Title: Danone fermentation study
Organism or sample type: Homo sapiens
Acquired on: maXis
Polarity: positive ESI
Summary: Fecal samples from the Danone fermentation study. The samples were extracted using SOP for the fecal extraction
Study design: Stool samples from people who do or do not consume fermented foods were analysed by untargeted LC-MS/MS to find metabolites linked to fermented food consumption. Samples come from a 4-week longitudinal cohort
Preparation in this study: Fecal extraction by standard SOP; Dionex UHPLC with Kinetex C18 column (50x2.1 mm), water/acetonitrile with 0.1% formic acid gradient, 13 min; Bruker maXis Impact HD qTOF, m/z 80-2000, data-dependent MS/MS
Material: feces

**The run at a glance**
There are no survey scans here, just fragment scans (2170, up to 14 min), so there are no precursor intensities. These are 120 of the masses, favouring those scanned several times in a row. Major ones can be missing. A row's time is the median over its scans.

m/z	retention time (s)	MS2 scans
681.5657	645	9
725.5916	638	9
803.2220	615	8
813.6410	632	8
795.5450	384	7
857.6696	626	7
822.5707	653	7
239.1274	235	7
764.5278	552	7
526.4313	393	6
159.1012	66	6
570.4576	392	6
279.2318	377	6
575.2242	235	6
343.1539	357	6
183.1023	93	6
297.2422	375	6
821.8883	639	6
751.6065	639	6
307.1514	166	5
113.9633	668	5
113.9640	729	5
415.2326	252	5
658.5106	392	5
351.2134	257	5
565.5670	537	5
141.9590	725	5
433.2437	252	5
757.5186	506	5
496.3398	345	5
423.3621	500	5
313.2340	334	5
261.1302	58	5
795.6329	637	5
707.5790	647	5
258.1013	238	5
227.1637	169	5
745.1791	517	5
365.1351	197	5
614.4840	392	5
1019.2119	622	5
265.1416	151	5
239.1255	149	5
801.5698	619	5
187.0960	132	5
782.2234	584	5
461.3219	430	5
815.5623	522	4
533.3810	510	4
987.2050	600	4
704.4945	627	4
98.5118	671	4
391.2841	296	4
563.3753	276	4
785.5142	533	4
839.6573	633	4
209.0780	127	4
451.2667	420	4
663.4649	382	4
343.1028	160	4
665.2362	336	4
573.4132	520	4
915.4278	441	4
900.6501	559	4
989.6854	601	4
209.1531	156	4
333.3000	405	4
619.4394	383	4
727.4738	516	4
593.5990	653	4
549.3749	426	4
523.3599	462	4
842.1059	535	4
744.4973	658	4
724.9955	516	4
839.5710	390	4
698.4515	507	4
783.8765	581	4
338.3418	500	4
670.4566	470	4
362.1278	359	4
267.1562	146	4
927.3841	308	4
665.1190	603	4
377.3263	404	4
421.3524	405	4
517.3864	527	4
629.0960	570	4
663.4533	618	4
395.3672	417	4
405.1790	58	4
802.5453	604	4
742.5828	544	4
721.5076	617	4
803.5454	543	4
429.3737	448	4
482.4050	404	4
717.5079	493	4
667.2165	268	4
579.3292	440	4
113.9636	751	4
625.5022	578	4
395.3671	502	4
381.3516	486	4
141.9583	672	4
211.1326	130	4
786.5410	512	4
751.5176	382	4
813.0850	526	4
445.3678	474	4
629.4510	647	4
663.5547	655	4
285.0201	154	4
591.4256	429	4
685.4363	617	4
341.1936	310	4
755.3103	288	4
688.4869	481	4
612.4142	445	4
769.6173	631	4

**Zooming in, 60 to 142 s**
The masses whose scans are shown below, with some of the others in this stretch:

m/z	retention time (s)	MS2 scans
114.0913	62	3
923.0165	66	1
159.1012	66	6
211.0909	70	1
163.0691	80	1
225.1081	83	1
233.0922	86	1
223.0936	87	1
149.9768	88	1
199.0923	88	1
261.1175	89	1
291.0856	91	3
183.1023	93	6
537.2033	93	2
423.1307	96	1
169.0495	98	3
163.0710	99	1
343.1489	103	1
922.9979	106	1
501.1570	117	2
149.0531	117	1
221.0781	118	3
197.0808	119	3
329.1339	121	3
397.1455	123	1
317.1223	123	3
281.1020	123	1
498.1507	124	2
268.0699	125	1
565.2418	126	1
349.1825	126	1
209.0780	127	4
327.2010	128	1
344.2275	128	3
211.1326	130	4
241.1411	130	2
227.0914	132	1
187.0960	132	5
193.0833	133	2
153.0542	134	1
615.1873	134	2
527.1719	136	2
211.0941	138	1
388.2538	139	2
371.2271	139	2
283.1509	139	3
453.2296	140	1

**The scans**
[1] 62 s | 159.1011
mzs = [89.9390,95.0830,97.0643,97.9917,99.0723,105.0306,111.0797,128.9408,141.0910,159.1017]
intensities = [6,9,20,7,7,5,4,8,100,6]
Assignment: C8H15O3+; most likely C8H14O3 as [M+H]+. No structure assigned. Estimated probability 0.94.
Peaks: 97.0643: C6H9O+ (loss of C2H6O2); 111.0797: C7H11O+ (loss of CH4O2); 141.0910: C8H13O2+ (loss of H2O); 159.1017: precursor

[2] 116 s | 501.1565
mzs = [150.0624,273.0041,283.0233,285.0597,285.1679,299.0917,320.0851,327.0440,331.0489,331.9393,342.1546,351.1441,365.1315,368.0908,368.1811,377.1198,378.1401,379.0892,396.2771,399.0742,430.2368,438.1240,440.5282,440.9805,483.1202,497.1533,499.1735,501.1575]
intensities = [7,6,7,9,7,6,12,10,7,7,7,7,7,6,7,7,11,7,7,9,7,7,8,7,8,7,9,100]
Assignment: Best ion formula, uncertain: C20H30NaO13+. A better scan would help confirm this.

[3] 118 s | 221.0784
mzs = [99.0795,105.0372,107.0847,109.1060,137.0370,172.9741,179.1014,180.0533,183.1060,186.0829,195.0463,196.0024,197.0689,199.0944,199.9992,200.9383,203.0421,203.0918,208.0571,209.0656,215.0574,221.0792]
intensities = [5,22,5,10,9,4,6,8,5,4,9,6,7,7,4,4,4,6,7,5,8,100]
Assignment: Best ion formula, uncertain: C10H14NaO4+. A better scan would help confirm this.

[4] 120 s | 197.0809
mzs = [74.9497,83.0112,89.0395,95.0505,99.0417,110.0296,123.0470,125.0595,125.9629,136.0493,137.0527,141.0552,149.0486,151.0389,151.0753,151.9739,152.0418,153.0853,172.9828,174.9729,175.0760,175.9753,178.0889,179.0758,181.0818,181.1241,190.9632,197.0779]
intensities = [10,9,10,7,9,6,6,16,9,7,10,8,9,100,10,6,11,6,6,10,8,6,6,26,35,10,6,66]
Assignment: Neutral losses: C2H6O to 151.0389. Small ions: 141.0552 C7H9O3+.

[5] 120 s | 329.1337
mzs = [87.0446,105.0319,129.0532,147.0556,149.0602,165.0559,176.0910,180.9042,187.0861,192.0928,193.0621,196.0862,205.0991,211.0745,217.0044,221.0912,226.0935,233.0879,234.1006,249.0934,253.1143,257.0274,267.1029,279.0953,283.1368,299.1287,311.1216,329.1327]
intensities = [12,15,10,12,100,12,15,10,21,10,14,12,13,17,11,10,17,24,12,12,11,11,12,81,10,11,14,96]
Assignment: Neutral losses: H2O to 311.1216. Small ions: 87.0446 C4H7O2+.

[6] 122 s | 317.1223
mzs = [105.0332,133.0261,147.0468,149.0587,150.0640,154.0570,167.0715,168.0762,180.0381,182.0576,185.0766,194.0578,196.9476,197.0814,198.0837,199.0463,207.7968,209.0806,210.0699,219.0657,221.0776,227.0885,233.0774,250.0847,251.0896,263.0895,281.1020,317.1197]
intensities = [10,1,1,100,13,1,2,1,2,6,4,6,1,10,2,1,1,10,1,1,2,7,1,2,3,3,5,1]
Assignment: Best ion formula, uncertain: C14H21O8+. May be an in-source fragment. Estimated probability 0.84.
Peaks: 105.0332: C7H5O+; 149.0587: C9H9O2+ (loss of C5H12O6); 197.0814: C10H13O4+ (loss of C4H8O4); 209.0806: C11H13O4+ (loss of C3H8O4); 281.1020: C14H17O6+ (loss of 2 H2O); 317.1197: precursor

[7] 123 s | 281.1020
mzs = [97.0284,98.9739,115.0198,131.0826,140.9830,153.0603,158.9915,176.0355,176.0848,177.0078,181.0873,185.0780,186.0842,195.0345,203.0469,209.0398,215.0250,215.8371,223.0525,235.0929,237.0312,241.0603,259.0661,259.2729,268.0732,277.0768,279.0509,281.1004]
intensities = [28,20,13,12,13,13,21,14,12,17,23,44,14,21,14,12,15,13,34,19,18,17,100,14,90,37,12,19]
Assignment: Best ion formula, uncertain: C14H17O6+. A better scan would help confirm this. Much of the strong signal is not assigned to this ion.

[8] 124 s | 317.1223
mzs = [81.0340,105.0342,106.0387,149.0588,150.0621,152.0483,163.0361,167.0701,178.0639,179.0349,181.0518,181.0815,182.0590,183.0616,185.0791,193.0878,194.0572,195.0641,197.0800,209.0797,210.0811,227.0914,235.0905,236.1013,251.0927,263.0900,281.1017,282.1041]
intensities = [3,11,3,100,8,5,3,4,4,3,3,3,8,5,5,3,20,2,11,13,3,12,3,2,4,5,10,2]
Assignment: Ion formula C14H21O8+; adduct and structure open. May be an in-source fragment. Estimated probability 0.98.
Peaks: 105.0342: C7H5O+; 149.0588: C9H9O2+ (loss of C5H12O6); 194.0572: C10H10O4+•; 197.0800: C10H13O4+ (loss of C4H8O4); 209.0797: C11H13O4+ (loss of C3H8O4); 227.0914: C11H15O5+ (loss of C3H6O3); 263.0900: C14H15O5+ (loss of 3 H2O); 281.1017: C14H17O6+ (loss of 2 H2O)

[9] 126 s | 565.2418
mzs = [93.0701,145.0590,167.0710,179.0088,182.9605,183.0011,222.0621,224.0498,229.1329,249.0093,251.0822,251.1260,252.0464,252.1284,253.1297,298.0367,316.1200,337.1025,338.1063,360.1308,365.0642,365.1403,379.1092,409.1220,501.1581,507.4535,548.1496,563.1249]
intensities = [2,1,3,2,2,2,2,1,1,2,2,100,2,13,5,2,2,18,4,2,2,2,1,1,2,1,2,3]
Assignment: Best ion formula, uncertain: C30H38NaO9+. Estimated probability 0.57.
Peaks: 337.1025: C18H18NaO5+

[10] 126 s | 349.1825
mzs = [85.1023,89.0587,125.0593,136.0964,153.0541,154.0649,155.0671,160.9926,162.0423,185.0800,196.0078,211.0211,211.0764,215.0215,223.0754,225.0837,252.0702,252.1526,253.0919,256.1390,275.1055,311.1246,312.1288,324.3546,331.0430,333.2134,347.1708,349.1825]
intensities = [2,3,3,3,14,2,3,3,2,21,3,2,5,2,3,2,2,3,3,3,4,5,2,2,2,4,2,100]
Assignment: Best ion formula, uncertain: C14H30NaO8+. Another ion of the same compound would help confirm this.

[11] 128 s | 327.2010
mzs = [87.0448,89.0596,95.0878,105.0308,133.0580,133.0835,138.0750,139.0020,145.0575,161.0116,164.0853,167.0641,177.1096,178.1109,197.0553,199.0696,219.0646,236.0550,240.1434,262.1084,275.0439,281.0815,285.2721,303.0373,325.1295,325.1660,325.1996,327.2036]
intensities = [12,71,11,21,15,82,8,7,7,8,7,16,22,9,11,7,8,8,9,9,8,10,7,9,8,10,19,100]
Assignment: Small ions: 89.0596 C4H9O2+, 87.0448 C4H7O2+.

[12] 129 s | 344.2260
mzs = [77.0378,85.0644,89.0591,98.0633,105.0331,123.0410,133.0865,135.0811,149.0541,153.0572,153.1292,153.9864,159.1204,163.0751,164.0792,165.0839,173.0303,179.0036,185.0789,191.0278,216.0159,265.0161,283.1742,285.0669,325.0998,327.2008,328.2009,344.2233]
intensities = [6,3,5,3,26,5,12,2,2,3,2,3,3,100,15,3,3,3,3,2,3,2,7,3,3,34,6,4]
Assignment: [M+NH4]+ of C14H30O8: heptaethylene glycol, OCCOCCOCCOCCOCCOCCOCCO. Estimated probability 0.93.
Ranked candidates for C14H30O8 [M+NH4]+: heptaethylene glycol, OCCOCCOCCOCCOCCOCCOCCO, p=0.93; none of these, p=0.07
Peaks: 77.0378: C6H5+; 89.0591: C4H9O2+ (piece *CCOCCO); 105.0331: C7H5O+; 133.0865: C6H13O3+ (piece *CCOCCOCCO); 163.0751: C10H11O2+; 283.1742: C12H27O7+ (piece *OCCOCCOCCOCCOCCOCCO); 327.2008: C14H31O8+ (loss of NH3); 344.2233: precursor

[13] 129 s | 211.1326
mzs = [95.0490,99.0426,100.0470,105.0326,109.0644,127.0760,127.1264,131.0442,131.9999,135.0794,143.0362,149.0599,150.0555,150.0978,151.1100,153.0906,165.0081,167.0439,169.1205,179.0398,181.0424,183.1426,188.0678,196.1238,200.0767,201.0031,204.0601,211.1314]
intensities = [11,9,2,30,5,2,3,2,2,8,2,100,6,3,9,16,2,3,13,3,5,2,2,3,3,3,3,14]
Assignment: C12H19O3+; most likely C12H18O3 as [M+H]+. No structure assigned. A better scan would help confirm this. Estimated probability 0.89.
Peaks: 95.0490: C6H7O+ (loss of C6H12O2); 105.0326: C7H5O+; 109.0644: C7H9O+ (loss of C5H10O2); 135.0794: C9H11O+ (loss of C3H8O2); 149.0599: C9H9O2+; 153.0906: C9H13O2+ (loss of C3H6O); 211.1314: precursor

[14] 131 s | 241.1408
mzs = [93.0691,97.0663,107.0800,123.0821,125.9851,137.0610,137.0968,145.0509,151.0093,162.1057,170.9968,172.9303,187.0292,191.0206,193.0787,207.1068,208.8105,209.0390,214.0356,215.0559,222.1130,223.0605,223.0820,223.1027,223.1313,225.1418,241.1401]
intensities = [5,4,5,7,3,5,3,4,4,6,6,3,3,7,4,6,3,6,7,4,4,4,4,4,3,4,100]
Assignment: Best ion formula, uncertain: C11H22NaO4+. A better scan would help confirm this.

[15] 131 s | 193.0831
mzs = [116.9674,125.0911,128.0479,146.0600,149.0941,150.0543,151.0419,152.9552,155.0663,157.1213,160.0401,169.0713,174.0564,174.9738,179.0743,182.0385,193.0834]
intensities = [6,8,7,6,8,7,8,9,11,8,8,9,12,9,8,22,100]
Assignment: Best ion formula, uncertain: C9H14NaO3+. Another ion of the same compound would help confirm this.

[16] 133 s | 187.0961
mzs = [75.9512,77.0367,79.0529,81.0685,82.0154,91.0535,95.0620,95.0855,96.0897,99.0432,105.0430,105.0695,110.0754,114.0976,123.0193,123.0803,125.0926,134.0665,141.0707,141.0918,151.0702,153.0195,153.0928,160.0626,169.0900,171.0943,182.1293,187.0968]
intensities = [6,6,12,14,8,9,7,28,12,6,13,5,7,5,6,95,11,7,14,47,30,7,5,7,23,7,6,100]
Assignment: Ion formula C9H15O4+; adduct and structure open. A better scan would help confirm this.

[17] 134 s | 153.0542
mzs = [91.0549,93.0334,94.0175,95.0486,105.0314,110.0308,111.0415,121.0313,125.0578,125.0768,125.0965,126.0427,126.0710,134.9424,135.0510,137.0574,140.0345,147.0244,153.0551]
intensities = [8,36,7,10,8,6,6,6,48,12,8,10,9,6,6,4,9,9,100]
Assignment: C8H9O3+; most likely C8H8O3 as [M+H]+. No structure assigned.

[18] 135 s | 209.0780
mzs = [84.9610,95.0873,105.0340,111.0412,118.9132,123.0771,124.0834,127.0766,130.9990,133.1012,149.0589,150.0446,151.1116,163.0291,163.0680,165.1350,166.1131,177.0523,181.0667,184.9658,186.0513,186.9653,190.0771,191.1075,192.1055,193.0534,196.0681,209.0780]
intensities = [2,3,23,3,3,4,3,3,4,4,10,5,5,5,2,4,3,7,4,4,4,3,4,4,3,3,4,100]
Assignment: Best ion formula, uncertain: C9H14NaO4+.

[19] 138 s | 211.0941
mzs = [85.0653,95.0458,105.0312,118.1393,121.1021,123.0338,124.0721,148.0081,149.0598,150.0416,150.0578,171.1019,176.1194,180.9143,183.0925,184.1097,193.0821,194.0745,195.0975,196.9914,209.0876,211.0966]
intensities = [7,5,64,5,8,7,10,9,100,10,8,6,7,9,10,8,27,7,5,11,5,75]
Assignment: Ranked ion formulas (unconfirmed): C9H16NaO4+ 0.13. Small ions: 171.1019 C9H15O3+, 85.0653 C5H9O+.

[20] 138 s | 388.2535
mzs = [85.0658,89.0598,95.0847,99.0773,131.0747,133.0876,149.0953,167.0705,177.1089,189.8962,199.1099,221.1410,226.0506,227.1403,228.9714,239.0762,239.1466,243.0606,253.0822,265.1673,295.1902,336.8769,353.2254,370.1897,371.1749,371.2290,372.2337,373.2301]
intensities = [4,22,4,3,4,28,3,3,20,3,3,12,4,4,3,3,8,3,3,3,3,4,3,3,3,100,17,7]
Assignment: Best ion formula, uncertain: C16H38NO9+. A better scan would help confirm this. Estimated probability 0.73.
Peaks: 89.0598: C4H9O2+; 371.2290: C16H35O9+ (loss of NH3)

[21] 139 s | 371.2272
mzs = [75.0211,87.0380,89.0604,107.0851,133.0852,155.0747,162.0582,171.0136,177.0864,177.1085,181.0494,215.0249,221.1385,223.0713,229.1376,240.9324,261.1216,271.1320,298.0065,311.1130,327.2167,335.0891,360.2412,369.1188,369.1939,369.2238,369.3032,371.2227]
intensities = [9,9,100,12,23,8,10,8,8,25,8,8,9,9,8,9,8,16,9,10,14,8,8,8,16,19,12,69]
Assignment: Ranked ion formulas (unconfirmed): C16H35O9+ 0.16. Small ions: 107.0851 C8H11+, 89.0604 C4H9O2+.

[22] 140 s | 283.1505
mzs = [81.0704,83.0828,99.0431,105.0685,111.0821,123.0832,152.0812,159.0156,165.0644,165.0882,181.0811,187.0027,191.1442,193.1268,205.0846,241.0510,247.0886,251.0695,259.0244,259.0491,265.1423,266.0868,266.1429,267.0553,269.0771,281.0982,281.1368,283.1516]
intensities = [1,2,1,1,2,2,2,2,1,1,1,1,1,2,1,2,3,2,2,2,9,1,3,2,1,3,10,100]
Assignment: Small ions: 152.0812 C7H10N3O+, 81.0704 C6H9+.

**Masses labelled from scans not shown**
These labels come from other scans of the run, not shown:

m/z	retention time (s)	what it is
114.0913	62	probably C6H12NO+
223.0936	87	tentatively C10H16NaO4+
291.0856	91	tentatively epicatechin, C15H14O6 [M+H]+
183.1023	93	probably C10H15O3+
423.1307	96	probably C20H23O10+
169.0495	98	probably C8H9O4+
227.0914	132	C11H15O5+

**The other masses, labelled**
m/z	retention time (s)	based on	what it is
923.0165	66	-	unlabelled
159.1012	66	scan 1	probably C8H14O3 [M+H]+
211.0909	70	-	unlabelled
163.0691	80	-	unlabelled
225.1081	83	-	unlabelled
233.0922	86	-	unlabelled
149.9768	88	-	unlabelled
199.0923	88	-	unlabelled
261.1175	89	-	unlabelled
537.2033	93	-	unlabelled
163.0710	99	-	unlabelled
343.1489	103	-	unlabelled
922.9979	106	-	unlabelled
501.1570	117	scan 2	tentatively C20H30NaO13+
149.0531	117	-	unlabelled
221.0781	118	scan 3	tentatively C10H14NaO4+
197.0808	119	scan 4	unlabelled
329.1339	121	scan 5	unlabelled
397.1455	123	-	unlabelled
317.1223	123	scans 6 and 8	tentatively C14H21O8+
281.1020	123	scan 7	tentatively C14H17O6+ (the spectrum may be mixed)
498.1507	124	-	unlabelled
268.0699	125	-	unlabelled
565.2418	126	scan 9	tentatively C30H38NaO9+
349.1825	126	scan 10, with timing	probably [M+Na]+ of the molecule that gives 344.2275 (heptaethylene glycol), usually a lab contaminant
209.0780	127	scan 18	tentatively C9H14NaO4+
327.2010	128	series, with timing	probably [M+H]+ of the molecule that gives 344.2275 (heptaethylene glycol), usually a lab contaminant
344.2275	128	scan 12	heptaethylene glycol, C14H30O8 [M+NH4]+, usually a lab contaminant
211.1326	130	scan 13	probably C12H18O3 [M+H]+
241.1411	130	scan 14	tentatively C11H22NaO4+
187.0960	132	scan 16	probably C9H15O4+
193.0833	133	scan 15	tentatively C9H14NaO3+
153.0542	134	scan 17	probably C8H8O3 [M+H]+
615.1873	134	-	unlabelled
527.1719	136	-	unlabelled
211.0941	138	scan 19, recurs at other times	unlabelled (perhaps background, or a peak's tail)
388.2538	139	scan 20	tentatively C16H38NO9+, in a PEG-type series, so probably a contaminant
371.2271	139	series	likely a PEG-type polymer or detergent, one of a series with steps of C2H4O
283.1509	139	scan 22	unlabelled
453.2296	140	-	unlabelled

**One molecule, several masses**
- At 128 s, 3 masses probably come from one molecule, heptaethylene glycol (C14H30O8), usually a lab contaminant: 344.2275 [M+NH4]+, 327.2010 [M+H]+ and 349.1825 [M+Na]+.